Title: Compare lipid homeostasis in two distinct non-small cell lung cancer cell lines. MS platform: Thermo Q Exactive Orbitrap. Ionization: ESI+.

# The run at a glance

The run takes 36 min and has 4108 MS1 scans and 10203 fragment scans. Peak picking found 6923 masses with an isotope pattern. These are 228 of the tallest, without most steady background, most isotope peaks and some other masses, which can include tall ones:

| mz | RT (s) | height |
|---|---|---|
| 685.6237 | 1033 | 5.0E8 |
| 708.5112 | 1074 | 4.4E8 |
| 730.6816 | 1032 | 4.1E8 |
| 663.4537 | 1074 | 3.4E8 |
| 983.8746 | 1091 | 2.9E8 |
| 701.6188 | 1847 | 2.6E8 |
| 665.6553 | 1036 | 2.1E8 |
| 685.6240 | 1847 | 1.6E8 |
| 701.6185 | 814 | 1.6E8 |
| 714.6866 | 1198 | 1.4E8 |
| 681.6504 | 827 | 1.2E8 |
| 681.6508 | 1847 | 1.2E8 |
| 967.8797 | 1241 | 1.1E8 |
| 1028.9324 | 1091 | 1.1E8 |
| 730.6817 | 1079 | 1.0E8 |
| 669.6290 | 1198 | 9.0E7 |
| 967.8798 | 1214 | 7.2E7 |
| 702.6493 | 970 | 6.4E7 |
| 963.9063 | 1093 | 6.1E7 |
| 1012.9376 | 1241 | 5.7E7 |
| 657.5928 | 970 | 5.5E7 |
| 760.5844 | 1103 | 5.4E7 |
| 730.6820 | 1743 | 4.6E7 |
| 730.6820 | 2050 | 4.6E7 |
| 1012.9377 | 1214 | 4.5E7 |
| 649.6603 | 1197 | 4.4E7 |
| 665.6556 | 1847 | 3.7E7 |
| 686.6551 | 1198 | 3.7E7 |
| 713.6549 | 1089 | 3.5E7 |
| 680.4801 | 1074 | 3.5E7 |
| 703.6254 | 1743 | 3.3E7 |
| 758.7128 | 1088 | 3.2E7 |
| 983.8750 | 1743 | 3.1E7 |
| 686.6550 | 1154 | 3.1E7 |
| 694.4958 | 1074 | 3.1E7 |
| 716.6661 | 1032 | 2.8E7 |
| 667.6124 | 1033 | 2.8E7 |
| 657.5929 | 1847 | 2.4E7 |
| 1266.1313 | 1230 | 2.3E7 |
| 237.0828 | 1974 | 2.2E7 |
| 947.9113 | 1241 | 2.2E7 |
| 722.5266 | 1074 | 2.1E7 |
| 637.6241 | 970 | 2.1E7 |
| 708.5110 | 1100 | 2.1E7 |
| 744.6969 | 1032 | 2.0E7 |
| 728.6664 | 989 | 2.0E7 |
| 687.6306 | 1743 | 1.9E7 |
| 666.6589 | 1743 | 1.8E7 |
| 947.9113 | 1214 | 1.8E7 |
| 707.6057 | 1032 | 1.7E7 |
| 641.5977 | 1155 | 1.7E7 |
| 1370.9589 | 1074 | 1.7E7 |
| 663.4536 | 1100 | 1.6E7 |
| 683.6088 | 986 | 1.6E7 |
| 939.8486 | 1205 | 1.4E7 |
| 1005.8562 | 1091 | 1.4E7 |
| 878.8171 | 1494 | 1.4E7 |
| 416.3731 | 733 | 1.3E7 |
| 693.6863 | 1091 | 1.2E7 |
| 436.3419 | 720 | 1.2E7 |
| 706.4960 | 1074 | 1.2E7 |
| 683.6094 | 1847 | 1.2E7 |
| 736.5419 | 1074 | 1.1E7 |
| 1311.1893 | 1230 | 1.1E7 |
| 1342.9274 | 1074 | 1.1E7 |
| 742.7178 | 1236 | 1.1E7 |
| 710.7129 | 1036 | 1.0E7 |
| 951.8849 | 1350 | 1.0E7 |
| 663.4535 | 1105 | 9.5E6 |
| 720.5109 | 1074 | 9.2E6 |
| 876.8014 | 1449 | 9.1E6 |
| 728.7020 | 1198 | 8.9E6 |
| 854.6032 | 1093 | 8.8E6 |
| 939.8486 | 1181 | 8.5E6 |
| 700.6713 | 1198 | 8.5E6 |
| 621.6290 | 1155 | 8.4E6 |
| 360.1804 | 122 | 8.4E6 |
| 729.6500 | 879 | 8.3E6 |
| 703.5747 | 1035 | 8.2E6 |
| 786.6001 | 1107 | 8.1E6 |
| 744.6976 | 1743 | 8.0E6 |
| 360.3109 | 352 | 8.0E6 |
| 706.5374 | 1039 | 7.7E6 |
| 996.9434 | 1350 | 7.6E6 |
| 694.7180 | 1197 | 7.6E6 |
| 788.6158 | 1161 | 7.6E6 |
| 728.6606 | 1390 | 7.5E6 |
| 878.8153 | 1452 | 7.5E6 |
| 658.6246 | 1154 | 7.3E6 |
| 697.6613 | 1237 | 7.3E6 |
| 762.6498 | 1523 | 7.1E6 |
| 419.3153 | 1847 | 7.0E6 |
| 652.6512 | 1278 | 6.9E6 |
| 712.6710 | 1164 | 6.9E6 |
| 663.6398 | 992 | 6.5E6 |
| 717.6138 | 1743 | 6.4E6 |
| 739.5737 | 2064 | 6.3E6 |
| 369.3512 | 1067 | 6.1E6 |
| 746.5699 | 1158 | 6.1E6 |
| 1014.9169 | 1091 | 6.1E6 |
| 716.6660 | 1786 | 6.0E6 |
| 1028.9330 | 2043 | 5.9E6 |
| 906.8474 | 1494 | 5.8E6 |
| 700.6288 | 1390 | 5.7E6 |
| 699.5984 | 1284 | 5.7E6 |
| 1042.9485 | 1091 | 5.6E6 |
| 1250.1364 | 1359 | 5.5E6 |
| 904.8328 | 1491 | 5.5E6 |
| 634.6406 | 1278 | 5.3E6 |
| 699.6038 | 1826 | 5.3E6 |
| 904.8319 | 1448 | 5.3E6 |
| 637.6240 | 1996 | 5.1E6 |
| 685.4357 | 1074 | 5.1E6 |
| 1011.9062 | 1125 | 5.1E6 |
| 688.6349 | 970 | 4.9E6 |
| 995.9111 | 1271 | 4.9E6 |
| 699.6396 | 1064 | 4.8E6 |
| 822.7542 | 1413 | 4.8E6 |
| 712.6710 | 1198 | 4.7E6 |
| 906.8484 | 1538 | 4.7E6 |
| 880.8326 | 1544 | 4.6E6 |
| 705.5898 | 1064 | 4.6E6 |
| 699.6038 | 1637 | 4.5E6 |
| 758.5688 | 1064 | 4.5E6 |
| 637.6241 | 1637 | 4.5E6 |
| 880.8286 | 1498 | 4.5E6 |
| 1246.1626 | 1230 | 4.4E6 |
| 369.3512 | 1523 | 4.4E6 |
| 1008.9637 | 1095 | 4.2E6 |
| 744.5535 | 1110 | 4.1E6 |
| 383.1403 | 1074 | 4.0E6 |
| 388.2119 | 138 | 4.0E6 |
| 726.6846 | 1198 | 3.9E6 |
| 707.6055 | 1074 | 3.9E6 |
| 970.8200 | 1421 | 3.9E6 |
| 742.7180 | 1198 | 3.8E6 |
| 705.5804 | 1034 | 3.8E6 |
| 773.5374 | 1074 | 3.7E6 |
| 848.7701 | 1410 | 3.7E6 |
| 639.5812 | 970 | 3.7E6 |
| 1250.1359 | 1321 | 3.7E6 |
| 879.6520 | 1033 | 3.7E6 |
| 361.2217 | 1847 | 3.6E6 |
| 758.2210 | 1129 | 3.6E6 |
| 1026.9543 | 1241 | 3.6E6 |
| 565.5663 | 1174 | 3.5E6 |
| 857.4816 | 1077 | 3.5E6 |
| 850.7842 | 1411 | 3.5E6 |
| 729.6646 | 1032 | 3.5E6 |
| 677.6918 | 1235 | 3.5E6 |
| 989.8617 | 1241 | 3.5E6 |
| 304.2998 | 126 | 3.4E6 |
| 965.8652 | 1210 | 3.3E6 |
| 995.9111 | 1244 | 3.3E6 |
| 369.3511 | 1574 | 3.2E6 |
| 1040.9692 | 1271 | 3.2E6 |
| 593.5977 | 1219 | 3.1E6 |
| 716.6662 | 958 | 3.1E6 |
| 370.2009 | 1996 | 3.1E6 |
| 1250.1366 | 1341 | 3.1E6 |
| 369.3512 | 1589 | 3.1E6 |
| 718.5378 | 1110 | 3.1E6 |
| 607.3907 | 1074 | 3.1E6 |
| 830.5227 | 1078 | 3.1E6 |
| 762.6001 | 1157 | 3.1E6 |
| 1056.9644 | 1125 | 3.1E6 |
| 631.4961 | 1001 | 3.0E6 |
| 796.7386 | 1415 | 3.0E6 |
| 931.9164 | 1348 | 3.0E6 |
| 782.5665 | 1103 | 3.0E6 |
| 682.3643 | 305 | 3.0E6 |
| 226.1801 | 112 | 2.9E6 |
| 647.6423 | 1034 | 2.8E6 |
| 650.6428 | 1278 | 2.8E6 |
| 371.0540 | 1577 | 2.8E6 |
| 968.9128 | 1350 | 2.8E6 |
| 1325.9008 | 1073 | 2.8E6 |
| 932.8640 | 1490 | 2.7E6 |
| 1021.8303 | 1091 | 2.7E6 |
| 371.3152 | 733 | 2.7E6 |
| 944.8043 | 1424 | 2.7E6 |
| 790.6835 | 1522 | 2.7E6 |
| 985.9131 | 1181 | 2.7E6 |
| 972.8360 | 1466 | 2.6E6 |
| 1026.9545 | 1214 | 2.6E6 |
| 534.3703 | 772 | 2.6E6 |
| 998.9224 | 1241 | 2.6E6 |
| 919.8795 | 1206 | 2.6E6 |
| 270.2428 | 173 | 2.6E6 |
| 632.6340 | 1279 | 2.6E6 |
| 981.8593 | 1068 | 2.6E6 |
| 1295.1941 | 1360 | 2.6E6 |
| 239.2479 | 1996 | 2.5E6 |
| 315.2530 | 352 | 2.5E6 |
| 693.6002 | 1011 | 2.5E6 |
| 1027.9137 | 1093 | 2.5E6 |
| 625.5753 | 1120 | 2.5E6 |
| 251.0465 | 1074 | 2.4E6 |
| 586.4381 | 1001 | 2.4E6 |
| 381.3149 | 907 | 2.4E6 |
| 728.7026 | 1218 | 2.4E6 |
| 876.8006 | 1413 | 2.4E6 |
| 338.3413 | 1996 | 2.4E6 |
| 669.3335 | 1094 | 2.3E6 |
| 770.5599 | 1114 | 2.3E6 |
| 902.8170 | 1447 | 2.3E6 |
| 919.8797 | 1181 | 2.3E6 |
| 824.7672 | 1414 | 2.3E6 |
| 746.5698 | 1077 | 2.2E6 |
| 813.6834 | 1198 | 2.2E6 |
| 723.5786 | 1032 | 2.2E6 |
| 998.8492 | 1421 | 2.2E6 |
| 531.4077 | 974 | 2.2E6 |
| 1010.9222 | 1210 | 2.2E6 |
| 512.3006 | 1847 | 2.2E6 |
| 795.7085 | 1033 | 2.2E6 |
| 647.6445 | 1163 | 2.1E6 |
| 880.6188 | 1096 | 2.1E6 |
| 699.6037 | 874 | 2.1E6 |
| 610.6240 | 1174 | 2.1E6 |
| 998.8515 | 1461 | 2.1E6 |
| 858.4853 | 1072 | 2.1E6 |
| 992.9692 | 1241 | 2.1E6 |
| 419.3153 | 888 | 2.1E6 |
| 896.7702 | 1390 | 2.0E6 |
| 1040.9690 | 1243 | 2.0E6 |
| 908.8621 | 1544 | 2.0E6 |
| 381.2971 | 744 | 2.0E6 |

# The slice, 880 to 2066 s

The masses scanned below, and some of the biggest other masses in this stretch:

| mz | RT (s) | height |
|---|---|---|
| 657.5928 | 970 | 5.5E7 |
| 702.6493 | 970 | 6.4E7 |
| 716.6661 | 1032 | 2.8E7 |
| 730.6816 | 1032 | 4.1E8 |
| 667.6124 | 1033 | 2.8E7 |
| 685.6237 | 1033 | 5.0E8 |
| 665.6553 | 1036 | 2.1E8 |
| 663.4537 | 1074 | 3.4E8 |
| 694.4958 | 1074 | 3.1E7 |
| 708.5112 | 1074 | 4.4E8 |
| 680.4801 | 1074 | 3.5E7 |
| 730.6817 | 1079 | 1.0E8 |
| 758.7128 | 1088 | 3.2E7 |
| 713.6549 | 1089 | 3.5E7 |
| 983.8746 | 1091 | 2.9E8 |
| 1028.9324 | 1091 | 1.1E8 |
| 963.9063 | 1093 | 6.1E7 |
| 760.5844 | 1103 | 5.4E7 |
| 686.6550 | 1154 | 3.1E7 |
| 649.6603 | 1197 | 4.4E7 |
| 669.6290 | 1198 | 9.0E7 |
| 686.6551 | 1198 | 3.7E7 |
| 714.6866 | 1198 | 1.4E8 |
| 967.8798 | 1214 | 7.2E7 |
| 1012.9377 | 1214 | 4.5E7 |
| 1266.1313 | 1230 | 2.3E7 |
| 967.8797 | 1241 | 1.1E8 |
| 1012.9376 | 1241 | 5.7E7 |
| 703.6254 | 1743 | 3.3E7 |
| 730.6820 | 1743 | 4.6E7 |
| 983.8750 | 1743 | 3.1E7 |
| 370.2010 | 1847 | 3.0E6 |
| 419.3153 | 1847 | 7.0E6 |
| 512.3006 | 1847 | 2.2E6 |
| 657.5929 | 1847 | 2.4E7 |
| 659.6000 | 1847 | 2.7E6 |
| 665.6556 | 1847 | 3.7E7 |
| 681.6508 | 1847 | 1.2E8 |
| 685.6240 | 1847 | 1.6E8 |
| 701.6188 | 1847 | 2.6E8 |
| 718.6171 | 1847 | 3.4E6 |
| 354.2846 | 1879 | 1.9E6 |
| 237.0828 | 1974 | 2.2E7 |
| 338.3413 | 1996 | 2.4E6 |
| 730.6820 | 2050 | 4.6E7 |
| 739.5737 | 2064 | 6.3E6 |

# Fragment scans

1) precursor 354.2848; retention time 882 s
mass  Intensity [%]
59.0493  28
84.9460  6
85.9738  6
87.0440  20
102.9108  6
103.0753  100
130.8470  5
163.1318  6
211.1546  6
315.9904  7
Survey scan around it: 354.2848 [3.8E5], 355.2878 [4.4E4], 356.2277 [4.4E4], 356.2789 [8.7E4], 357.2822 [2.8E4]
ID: Likely formula C17H36O6 ([M+NH4]+, ion C17H40NO6+). Likely class: Organooxygen compounds.
Ranked candidates for C17H36O6 [M+NH4]+: CCCCOCCOCCOCOCCOCCOCCCC: 24%; something else: 76%
Peak formulas, by exact mass: 59.0493: C3H7O+; 87.0440: C4H7O2+; 103.0753: C5H11O2+; 163.1318: C8H19O3+

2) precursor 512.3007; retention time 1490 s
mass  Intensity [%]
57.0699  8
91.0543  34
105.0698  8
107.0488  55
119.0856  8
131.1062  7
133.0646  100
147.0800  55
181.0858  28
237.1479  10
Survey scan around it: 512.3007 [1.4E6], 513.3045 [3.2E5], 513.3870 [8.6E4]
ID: Ion formula probably C30H42NO6+.
Peak formulas, by exact mass: 57.0699: C4H9+; 91.0543: C7H7+; 105.0698: C8H9+; 107.0488: C7H7O+; 119.0856: C9H11+; 131.1062: C7H15O2+; 133.0646: C9H9O+; 147.0800: C10H11O+; 181.0858: C10H13O3+; 237.1479: C14H21O3+

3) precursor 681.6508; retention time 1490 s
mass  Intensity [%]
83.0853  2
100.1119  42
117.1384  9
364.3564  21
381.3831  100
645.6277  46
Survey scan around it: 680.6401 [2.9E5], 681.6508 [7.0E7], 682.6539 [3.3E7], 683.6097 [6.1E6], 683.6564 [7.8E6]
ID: [M+H]+ of C42H84N2O4; a weak lead is CCCCCCC(O)CCCCCCCCCCC(=O)NCCCCCCNC(=O)CCCCCCCCCCC(O)CCCCCC or something close to it. Likely class: Fatty Acyls.
Peak formulas, by exact mass: 100.1119: C6H14N+; 117.1384: C6H17N2+; 364.3564: C24H46NO+; 381.3831: C24H49N2O+; 645.6277: C42H81N2O2+ (2 H2O lost)

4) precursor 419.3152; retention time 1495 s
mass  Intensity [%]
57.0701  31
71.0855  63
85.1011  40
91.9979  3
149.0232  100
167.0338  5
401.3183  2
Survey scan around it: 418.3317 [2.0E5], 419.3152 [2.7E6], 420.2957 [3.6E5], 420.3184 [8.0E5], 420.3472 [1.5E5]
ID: Tentative formulas, best first: C26H43O4+ 0.84. The first would be C26H42O4 as [M+H]+. Under C26H43O4+: fragments: 167.0338 C8H7O4+, 149.0232 C8H5O3+, 85.1011 C6H13+, 71.0855 C5H11+, 57.0701 C4H9+. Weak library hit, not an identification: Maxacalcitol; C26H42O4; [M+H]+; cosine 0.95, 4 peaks.

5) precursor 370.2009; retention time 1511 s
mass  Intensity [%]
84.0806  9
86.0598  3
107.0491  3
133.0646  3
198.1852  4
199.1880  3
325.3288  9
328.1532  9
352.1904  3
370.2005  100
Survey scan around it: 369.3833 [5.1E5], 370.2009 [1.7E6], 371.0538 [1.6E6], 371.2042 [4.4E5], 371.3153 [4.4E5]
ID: The ion is C22H28NO4+.
Peak formulas, by exact mass: 84.0806: C5H10N+; 86.0598: C4H8NO+; 107.0491: C7H7O+; 133.0646: C9H9O+; 328.1532: C19H22NO4+ (C3H6 lost); 352.1904: C22H26NO3+ (H2O lost); 370.2005: precursor

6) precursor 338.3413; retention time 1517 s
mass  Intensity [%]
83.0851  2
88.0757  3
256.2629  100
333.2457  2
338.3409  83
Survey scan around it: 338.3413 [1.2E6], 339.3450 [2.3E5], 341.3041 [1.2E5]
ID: Likely formula C22H43NO ([M+H]+, ion C22H44NO+).
Ranked candidates for C22H43NO [M+H]+: N-cyclohexylhexadecanamide, CCCCCCCCCCCCCCCC(=O)NC1CCCCC1: 11%; something else: 89%
Peak formulas, by exact mass: 256.2629: C16H34NO+ (C6H10 lost); 338.3409: precursor

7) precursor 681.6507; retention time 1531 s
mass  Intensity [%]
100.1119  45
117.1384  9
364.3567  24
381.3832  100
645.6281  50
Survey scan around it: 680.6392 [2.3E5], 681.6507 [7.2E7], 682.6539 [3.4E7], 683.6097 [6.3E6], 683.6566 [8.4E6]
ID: [M+H]+ of C42H84N2O4; a weak lead is CCCCCCC(O)CCCCCCCCCCC(=O)NCCCCCCNC(=O)CCCCCCCCCCC(O)CCCCCC or something close to it. Likely class: Fatty Acyls.
Peak formulas, by exact mass: 100.1119: C6H14N+; 117.1384: C6H17N2+; 364.3567: C24H46NO+; 381.3832: C24H49N2O+; 645.6281: C42H81N2O2+ (2 H2O lost)

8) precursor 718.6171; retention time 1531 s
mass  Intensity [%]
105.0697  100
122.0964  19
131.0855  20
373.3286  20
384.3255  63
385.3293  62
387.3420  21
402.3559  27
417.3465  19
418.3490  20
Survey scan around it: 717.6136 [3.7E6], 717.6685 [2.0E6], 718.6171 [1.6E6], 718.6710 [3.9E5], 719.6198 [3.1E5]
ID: By mass alone: 131.0855 C10H11+, 122.0964 C8H12N+, 105.0697 C8H9+.

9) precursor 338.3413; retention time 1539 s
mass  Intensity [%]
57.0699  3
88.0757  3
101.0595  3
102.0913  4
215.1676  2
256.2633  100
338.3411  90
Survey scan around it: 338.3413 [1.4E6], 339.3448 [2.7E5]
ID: [M+H]+ of C22H43NO; probably N-cyclohexylhexadecanamide, CCCCCCCCCCCCCCCC(=O)NC1CCCCC1 or a near isomer. Likely class: Fatty Acyls.
Peak formulas, by exact mass: 102.0913: C5H12NO+; 256.2633: C16H34NO+ (C6H10 lost); 338.3411: precursor

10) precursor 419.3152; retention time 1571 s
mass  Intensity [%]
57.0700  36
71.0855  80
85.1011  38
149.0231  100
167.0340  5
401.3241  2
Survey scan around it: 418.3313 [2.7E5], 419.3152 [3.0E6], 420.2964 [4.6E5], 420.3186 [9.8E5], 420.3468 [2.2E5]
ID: Tentative formulas, best first: C26H43O4+ 0.86. Under C26H43O4+: assigned ions: 167.0340 C8H7O4+, 149.0231 C8H5O3+, 85.1011 C6H13+, 71.0855 C5H11+, 57.0700 C4H9+. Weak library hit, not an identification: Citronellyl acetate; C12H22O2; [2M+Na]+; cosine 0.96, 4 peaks.

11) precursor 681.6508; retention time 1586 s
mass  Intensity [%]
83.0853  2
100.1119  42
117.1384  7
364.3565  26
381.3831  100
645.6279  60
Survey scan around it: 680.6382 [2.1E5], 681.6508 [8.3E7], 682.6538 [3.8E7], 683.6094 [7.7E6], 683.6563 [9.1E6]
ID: [M+H]+ of C42H84N2O4; a weak lead is CCCCCCC(O)CCCCCCCCCCC(=O)NCCCCCCNC(=O)CCCCCCCCCCC(O)CCCCCC or something close to it. Likely class: Fatty Acyls.
Peak formulas, by exact mass: 100.1119: C6H14N+; 117.1384: C6H17N2+; 364.3565: C24H46NO+; 381.3831: C24H49N2O+; 645.6279: C42H81N2O2+ (2 H2O lost)

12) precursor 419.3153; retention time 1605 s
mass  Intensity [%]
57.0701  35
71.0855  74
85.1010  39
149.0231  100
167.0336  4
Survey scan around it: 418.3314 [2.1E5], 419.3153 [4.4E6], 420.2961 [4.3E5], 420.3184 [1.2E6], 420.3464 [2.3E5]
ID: Tentative formulas, best first: C26H43O4+ 0.88. Under C26H43O4+: peaks explained: 167.0336 C8H7O4+, 149.0231 C8H5O3+, 85.1010 C6H13+, 71.0855 C5H11+, 57.0701 C4H9+. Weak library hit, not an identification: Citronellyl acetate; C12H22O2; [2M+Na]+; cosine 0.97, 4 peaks.

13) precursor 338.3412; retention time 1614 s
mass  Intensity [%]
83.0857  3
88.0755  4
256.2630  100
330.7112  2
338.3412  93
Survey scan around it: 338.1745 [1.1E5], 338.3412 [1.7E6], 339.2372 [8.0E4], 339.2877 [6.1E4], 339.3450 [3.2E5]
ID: Likely formula C22H43NO ([M+H]+, ion C22H44NO+).
Ranked candidates for C22H43NO [M+H]+: N-cyclohexylhexadecanamide, CCCCCCCCCCCCCCCC(=O)NC1CCCCC1: 11%; something else: 89%
Peak formulas, by exact mass: 256.2630: C16H34NO+ (C6H10 lost); 338.3412: precursor

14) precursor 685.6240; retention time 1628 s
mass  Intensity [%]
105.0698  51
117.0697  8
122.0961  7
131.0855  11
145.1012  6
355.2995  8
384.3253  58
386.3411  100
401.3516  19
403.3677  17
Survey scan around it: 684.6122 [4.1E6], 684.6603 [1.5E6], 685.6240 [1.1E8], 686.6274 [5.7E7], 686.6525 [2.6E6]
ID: Ion formula probably C44H81N2O3+.
Ranked candidates for C44H80N2O3 [M+H]+: CCCCCCCCCCCCCCCCCC(=O)NCc1cccc(CNC(=O)CCCCCCCCCCC(O)CCCCCC)c1: 15%; CCCCCCCCCCCCCCCCCC(=O)NCc1ccc(CNC(=O)CCCCCCCCCCC(O)CCCCCC)cc1 (in silico): 4%; something else: 81%
Peak formulas, by exact mass: 105.0698: C8H9+; 117.0697: C9H9+; 122.0961: C8H12N+; 131.0855: C10H11+; 145.1012: C11H13+; 355.2995: C25H39O+; 384.3253: C26H42NO+; 386.3411: C26H44NO+; 401.3516: C26H45N2O+; 403.3677: C26H47N2O+

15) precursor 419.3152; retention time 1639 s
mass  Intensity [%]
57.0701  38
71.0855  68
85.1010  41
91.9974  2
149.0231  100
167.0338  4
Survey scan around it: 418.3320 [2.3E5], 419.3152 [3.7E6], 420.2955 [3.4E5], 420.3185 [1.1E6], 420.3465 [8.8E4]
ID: Tentative formulas, best first: C26H43O4+ 0.88. The first would be C26H42O4 as [M+H]+. Under C26H43O4+: assigned ions: 149.0231 C8H5O3+, 85.1010 C6H13+, 71.0855 C5H11+, 57.0701 C4H9+. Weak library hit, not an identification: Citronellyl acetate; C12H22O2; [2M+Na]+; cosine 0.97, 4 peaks.

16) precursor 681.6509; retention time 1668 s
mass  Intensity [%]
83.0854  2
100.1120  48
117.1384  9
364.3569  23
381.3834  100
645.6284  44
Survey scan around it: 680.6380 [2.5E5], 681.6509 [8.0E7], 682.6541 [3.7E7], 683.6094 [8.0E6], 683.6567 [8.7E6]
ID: [M+H]+ of C42H84N2O4; a weak lead is CCCCCCC(O)CCCCCCCCCCC(=O)NCCCCCCNC(=O)CCCCCCCCCCC(O)CCCCCC or something close to it. Likely class: Fatty Acyls.
Peak formulas, by exact mass: 100.1120: C6H14N+; 117.1384: C6H17N2+; 364.3569: C24H46NO+; 381.3834: C24H49N2O+; 645.6284: C42H81N2O2+ (2 H2O lost)

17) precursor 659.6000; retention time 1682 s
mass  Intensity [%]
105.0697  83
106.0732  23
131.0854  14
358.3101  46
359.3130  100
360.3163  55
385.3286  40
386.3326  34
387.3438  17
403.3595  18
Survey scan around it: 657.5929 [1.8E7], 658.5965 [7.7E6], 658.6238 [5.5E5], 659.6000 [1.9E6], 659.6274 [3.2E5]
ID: By mass alone: 131.0854 C10H11+, 105.0697 C8H9+.

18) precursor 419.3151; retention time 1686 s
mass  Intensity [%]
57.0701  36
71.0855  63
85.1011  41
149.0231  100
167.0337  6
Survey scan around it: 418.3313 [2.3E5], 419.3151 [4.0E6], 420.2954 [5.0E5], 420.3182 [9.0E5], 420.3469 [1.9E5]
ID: Tentative formulas, best first: C26H43O4+ 0.89. The first would be C26H42O4 as [M+H]+. Under C26H43O4+: fragment formulas: 167.0337 C8H7O4+, 149.0231 C8H5O3+, 85.1011 C6H13+, 71.0855 C5H11+, 57.0701 C4H9+. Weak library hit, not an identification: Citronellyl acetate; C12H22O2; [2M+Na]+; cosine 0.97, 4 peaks.

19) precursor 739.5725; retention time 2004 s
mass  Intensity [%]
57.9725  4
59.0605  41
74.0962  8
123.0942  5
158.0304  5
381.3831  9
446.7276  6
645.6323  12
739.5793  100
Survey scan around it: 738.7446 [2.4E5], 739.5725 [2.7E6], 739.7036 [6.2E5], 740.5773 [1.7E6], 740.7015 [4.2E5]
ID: By mass alone: 74.0962 C4H12N+, 59.0605 C2H7N2+.

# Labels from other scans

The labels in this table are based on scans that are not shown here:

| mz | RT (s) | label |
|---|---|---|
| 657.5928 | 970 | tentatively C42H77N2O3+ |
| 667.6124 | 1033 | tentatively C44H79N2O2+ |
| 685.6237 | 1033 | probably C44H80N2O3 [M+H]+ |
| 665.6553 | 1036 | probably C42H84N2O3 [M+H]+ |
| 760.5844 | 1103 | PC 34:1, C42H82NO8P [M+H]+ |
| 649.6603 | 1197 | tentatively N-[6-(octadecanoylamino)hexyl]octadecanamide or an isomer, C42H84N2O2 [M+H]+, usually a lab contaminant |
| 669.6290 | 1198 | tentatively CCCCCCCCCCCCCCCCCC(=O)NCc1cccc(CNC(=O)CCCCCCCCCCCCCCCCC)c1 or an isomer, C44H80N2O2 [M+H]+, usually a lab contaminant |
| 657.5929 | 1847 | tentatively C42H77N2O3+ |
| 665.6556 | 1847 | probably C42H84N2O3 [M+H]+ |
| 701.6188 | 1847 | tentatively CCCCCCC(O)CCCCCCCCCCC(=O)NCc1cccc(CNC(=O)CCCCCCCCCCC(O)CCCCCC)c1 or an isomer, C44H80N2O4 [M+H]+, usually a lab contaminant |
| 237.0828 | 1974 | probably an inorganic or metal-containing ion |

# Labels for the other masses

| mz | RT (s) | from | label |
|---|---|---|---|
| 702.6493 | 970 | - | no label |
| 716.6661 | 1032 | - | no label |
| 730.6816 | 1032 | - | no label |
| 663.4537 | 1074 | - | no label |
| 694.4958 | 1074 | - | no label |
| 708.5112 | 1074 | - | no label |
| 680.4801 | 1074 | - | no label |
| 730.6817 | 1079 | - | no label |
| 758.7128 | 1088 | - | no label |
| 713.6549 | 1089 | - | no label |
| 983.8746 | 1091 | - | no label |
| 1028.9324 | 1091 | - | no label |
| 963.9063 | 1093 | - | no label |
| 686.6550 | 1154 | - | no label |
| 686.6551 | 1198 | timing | probably [M+NH4]+ of the molecule that gives 669.6290 (C44H80N2O2), usually a lab contaminant |
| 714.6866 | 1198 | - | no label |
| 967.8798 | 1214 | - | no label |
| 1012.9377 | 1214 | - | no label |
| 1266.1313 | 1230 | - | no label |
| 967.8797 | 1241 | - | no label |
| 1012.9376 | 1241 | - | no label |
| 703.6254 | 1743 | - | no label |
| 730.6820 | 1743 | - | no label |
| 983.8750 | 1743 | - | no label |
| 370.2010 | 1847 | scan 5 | C22H28NO4+ |
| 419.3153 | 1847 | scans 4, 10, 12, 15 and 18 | no label |
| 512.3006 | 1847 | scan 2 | tentatively C30H42NO6+ |
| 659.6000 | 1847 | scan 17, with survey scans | probably an isotope peak of 657.5929 |
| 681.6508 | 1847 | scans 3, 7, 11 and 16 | tentatively CCCCCCC(O)CCCCCCCCCCC(=O)NCCCCCCNC(=O)CCCCCCCCCCC(O)CCCCCC or an isomer, C42H84N2O4 [M+H]+, usually a lab contaminant |
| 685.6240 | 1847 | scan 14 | tentatively C44H81N2O3+ |
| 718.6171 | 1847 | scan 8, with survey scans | probably an isotope peak of 717.6138 |
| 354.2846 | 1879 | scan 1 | probably C17H36O6 [M+NH4]+ |
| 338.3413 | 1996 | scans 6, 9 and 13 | likely N-cyclohexylhexadecanamide or an isomer, C22H43NO [M+H]+, usually a lab contaminant |
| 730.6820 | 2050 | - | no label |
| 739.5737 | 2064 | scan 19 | no label |

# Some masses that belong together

- At 1198 s, 2 masses probably come from one molecule, tentatively CCCCCCCCCCCCCCCCCC(=O)NCc1cccc(CNC(=O)CCCCCCCCCCCCCCCCC)c1 or an isomer (C44H80N2O2), usually a lab contaminant: 669.6290 [M+H]+ and 686.6551 [M+NH4]+.